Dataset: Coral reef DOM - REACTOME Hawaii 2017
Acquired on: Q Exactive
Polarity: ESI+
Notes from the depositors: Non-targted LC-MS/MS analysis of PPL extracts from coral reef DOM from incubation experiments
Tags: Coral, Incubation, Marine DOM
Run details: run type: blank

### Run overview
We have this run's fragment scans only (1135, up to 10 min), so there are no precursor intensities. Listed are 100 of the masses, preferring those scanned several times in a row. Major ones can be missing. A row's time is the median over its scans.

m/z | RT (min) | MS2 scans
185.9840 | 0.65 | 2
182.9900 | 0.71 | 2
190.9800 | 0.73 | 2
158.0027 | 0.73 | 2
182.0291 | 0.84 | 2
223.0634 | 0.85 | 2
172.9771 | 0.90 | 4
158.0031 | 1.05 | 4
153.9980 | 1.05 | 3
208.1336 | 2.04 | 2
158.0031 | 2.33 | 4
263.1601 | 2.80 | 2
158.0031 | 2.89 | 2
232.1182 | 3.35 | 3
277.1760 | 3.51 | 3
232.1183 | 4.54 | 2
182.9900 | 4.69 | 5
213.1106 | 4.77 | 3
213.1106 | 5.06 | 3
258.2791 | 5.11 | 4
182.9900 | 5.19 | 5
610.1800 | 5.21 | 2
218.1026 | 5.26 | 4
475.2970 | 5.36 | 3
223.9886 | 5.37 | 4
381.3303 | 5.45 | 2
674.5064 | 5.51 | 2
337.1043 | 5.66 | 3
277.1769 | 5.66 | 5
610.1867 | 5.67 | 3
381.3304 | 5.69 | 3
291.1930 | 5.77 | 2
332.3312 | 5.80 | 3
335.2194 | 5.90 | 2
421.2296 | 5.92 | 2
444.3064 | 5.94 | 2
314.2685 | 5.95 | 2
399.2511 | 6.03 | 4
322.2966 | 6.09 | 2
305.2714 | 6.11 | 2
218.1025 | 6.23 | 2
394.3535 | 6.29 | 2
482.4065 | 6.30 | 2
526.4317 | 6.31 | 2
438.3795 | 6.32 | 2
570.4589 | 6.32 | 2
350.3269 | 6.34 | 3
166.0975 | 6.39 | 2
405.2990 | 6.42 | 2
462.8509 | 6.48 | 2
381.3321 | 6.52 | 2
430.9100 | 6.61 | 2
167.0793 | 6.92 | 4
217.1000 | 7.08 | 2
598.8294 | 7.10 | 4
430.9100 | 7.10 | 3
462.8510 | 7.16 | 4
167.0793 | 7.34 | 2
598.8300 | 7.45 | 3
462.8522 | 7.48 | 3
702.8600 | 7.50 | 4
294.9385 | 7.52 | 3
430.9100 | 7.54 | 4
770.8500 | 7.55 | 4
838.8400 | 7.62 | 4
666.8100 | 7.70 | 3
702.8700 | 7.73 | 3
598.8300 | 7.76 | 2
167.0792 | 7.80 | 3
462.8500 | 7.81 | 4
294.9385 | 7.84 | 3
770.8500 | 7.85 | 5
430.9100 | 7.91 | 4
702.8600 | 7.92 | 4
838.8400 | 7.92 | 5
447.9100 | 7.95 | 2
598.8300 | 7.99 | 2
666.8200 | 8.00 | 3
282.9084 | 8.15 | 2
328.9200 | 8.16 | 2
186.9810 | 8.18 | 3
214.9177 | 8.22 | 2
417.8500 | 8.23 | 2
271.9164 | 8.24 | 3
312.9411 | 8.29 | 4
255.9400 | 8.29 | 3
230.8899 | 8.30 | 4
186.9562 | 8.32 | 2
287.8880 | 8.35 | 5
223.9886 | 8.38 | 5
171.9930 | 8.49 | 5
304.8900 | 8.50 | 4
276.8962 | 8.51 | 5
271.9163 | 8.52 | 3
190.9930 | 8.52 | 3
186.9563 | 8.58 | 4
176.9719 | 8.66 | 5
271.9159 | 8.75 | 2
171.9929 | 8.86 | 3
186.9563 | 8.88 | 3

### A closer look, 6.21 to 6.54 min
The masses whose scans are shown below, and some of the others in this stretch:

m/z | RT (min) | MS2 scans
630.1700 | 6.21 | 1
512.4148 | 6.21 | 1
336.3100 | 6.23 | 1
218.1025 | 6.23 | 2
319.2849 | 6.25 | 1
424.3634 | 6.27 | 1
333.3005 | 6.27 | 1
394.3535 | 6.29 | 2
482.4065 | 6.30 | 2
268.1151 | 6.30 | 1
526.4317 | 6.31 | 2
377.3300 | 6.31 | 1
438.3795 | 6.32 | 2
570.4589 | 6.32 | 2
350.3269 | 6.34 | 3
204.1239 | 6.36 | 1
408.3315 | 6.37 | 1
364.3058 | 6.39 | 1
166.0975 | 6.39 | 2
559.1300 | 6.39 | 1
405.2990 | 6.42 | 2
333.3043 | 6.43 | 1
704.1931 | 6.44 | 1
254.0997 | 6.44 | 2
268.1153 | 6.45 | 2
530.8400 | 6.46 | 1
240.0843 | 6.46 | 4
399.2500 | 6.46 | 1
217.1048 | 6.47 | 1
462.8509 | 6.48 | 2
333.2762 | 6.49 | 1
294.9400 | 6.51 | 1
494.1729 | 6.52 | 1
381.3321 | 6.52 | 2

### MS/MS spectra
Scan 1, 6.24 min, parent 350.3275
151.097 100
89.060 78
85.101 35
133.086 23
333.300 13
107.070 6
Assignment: [M+NH4]+ of C19H40O4; a weak lead is 2-[2-(2-tridecoxyethoxy)ethoxy]ethanol, CCCCCCCCCCCCCOCCOCCOCCO or something close to it.
Peak formulas, by exact mass:
- 85.101 C6H13+
- 107.070 C4H11O3+
- 151.097 C6H15O4+ loss of C13H29N
- 333.300 C19H41O4+ loss of NH3

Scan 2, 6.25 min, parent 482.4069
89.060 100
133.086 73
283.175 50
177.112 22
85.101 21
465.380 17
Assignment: Likely formula C25H52O7 ([M+NH4]+, ion C25H56NO7+).
Possible structures for C25H52O7 [M+NH4]+ (probability):
- CCCCCCCCCCCCCOCCOCCOCCOCCOCCOCCO, p=27%
- CCCCCCCCCCCC(C)OCCOCCOCCOCCOCCOCCO (in silico), p=8%
- something else, p=65%
Peak formulas, by exact mass:
- 85.101 C6H13+
- 283.175 C12H27O7+ loss of C13H29N
- 465.380 C25H53O7+ loss of NH3

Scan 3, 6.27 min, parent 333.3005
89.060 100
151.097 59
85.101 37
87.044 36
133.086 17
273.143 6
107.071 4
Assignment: Comes out with scan 1, and the two masses fit one molecule, C19H40O4, as [M+NH4]+ there and [M+H]+ here. [M+H]+ of C19H40O4; a weak lead is 2-[2-(2-tridecoxyethoxy)ethoxy]ethanol, CCCCCCCCCCCCCOCCOCCOCCO or something close to it. Likely class: Organooxygen compounds.
Peak formulas, by exact mass:
- 85.101 C6H13+
- 87.044 C4H7O2+
- 107.071 C4H11O3+
- 151.097 C6H15O4+ loss of C13H26

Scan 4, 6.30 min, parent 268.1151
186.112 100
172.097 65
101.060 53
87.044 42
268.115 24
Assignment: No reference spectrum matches. Ranked ion formulas (unconfirmed): C11H19NNaO5+, score 0.19.

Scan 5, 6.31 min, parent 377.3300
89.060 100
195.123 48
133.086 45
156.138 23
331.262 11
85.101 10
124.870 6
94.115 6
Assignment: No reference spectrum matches. No confident formula.

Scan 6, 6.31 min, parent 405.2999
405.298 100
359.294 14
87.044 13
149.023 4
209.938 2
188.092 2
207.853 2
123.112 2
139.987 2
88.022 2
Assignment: Tentative composition C25H41O4+.
Possible structures for C25H40O4 [M+H]+ (probability):
- CC(=O)OC1CCC2C3CCC4CC(C5(C)OCCO5)CCC4(C)C3CCC12C, p=14%
- something else, p=86%
Peak formulas, by exact mass:
- 87.044 C4H7O2+
- 149.023 C8H5O3+
- 359.294 C24H39O2+ loss of CH2O2
- 405.298 precursor

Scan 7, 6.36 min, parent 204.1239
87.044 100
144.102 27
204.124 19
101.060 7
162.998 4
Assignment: Tentative composition C9H18NO4+.
Peak formulas, by exact mass:
- 87.044 C4H7O2+ loss of C5H11NO2
- 101.060 C5H9O2+ loss of C4H9NO2
- 144.102 C7H14NO2+ loss of C2H4O2
- 204.124 precursor

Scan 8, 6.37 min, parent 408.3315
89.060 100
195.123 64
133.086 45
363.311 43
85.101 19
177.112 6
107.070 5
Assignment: [M+NH4]+ of C21H42O6; a weak lead is 2-[2-[2-(2-dodecoxyethoxy)ethoxy]ethoxy]ethyl formate, CCCCCCCCCCCCOCCOCCOCCOCCOC=O or something close to it. Likely class: Carboxylic acids and derivatives.
Peak formulas, by exact mass:
- 85.101 C6H13+
- 107.070 C4H11O3+
- 195.123 C8H19O5+
- 363.311 C20H43O5+ loss of CH3NO

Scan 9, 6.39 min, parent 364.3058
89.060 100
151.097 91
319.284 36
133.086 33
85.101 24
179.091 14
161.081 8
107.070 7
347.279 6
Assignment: [M+NH4]+ of C19H38O5; a weak lead is 2-[2-(2-dodecoxyethoxy)ethoxy]ethyl formate, CCCCCCCCCCCCOCCOCCOCCOC=O or something close to it.
Peak formulas, by exact mass:
- 85.101 C6H13+
- 107.070 C4H11O3+
- 151.097 C6H15O4+
- 161.081 C7H13O4+
- 179.091 C7H15O5+ loss of C12H27N
- 319.284 C18H39O4+ loss of CH3NO
- 347.279 C19H39O5+ loss of NH3

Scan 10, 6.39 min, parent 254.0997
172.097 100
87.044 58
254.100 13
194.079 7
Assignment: Tentatively 2-[acetyl(2-acetyloxyethyl)amino]ethyl acetate, CC(=O)OCCN(CCOC(C)=O)C(C)=O (C10H17NO5, [M+Na]+).
Possible structures for C10H17NO5 [M+Na]+ (probability):
- 2-[acetyl(2-acetyloxyethyl)amino]ethyl acetate, CC(=O)OCCN(CCOC(C)=O)C(C)=O, p=65%
- something else, p=35%
Peak formulas, by exact mass:
- 87.044 C4H7O2+ loss of C6H10NNaO3
- 172.097 C8H14NO3+ loss of C2H3NaO2
- 194.079 C8H13NNaO3+ loss of C2H4O2
- 254.100 precursor

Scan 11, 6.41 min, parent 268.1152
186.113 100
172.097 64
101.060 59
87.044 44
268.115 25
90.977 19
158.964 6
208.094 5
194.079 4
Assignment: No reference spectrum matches. Ranked ion formulas (unconfirmed): C11H19NNaO5+, score 0.16.

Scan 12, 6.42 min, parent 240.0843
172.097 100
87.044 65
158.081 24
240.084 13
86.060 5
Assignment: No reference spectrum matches. Ranked ion formulas (unconfirmed): C9H15NNaO5+, score 0.26.

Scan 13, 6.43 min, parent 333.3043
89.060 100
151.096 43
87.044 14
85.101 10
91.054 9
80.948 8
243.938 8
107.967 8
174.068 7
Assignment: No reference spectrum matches. No confident formula.

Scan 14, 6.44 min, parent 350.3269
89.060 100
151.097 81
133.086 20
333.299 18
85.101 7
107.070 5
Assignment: [M+NH4]+ of C19H40O4; a weak lead is 2-[2-(2-tridecoxyethoxy)ethoxy]ethanol, CCCCCCCCCCCCCOCCOCCOCCO or something close to it.
Peak formulas, by exact mass:
- 85.101 C6H13+
- 107.070 C4H11O3+
- 151.097 C6H15O4+ loss of C13H29N
- 333.299 C19H41O4+ loss of NH3

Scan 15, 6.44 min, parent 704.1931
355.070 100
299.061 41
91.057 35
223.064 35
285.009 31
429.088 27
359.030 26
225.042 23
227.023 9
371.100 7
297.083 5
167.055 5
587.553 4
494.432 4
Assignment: Likely siloxane background ion.

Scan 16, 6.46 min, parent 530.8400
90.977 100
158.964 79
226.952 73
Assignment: Likely salt cluster ion: C5H9O12Cl2Na7K+.

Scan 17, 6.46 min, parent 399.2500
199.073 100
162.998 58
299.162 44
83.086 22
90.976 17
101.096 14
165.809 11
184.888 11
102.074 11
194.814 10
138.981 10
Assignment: Likely Tri(butoxyethyl)phosphate, CCCCOCCOP(=O)(OCCOCCCC)OCCOCCCC (C18H39O7P, [M+H]+).
Possible structures for C18H39O7P [M+H]+ (probability):
- Tri(butoxyethyl)phosphate, CCCCOCCOP(=O)(OCCOCCCC)OCCOCCCC, p=78%
- tris[2-(2-methylpropoxy)ethyl] phosphate, CC(C)COCCOP(=O)(OCCOCC(C)C)OCCOCC(C)C, p=4%
- something else, p=18%
Peak formulas, by exact mass:
- 83.086 C6H11+
- 101.096 C6H13O+ from *CCOCCCC
- 199.073 C6H16O5P+
- 299.162 C12H28O6P+ from *OP(=O)(OCCOCCCC)OCCOCCCC

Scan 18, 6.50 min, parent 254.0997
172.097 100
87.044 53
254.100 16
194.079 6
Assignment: Tentatively 2-[acetyl(2-acetyloxyethyl)amino]ethyl acetate, CC(=O)OCCN(CCOC(C)=O)C(C)=O (C10H17NO5, [M+Na]+). Likely class: Carboxylic acids and derivatives.
Possible structures for C10H17NO5 [M+Na]+ (probability):
- 2-[acetyl(2-acetyloxyethyl)amino]ethyl acetate, CC(=O)OCCN(CCOC(C)=O)C(C)=O, p=65%
- something else, p=35%
Peak formulas, by exact mass:
- 87.044 C4H7O2+ loss of C6H10NNaO3
- 172.097 C8H14NO3+ loss of C2H3NaO2
- 194.079 C8H13NNaO3+ loss of C2H4O2
- 254.100 precursor

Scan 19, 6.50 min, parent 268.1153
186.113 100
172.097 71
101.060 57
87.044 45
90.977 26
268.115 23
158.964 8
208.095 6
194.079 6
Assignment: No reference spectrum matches. Ranked ion formulas (unconfirmed): C11H17F3NO3+, score 0.23; C11H19NNaO5+, score 0.15.

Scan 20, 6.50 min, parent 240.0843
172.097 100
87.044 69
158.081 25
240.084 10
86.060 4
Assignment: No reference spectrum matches. Ranked ion formulas (unconfirmed): C9H15NNaO5+, score 0.15.

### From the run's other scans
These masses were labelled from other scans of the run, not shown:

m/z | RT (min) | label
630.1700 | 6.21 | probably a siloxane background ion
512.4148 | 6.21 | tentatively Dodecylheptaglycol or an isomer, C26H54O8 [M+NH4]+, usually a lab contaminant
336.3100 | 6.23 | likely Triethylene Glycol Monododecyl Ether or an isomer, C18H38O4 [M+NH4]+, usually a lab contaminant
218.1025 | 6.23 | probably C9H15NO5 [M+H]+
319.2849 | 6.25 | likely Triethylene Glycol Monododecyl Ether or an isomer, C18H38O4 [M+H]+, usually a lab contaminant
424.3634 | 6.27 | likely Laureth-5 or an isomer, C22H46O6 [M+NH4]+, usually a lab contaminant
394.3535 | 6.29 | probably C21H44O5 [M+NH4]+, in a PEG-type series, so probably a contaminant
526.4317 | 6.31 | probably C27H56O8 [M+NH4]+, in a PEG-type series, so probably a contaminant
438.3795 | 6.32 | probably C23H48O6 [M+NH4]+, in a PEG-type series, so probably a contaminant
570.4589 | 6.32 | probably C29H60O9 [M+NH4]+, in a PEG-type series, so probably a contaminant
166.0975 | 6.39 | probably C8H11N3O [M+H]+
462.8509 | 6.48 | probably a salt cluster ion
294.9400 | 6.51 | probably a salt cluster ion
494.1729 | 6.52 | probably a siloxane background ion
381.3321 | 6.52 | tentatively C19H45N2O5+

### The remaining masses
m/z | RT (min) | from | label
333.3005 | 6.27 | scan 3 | tentatively 2-[2-(2-tridecoxyethoxy)ethoxy]ethanol or an isomer, C19H40O4 [M+H]+, usually a lab contaminant
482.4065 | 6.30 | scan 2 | probably C25H52O7 [M+NH4]+, in a PEG-type series, so probably a contaminant
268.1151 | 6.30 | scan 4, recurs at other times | no label (perhaps background, or a peak's tail)
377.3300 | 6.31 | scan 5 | no label
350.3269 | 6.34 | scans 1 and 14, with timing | probably [M+NH4]+ of the molecule that gives 333.3005 (tentatively 2-[2-(2-tridecoxyethoxy)ethoxy]ethanol or an isomer), usually a lab contaminant
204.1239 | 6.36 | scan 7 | tentatively C9H18NO4+
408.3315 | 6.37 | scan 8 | tentatively 2-[2-[2-(2-dodecoxyethoxy)ethoxy]ethoxy]ethyl formate or an isomer, C21H42O6 [M+NH4]+, usually a lab contaminant
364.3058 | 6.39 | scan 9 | tentatively 2-[2-(2-dodecoxyethoxy)ethoxy]ethyl formate or an isomer, C19H38O5 [M+NH4]+, usually a lab contaminant
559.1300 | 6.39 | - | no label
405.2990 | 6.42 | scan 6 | tentatively C25H41O4+
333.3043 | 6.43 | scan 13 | no label
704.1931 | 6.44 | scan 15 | probably a siloxane background ion
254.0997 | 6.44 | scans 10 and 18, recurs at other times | tentatively 2-[acetyl(2-acetyloxyethyl)amino]ethyl acetate, C10H17NO5 [M+Na]+, usually a lab contaminant (perhaps background, or a peak's tail)
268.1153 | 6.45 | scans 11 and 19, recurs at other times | no label (perhaps background, or a peak's tail)
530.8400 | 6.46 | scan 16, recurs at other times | probably a salt cluster ion (perhaps background, or a peak's tail)
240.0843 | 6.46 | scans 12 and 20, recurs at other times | no label (perhaps background, or a peak's tail)
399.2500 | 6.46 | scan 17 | likely Tri(butoxyethyl)phosphate, C18H39O7P [M+H]+, usually a lab contaminant
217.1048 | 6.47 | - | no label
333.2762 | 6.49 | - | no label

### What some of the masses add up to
- At 6.27 min, 2 masses probably come from one molecule, tentatively 2-[2-(2-tridecoxyethoxy)ethoxy]ethanol or an isomer (C19H40O4), usually a lab contaminant: 333.3005 [M+H]+ and 350.3269 [M+NH4]+.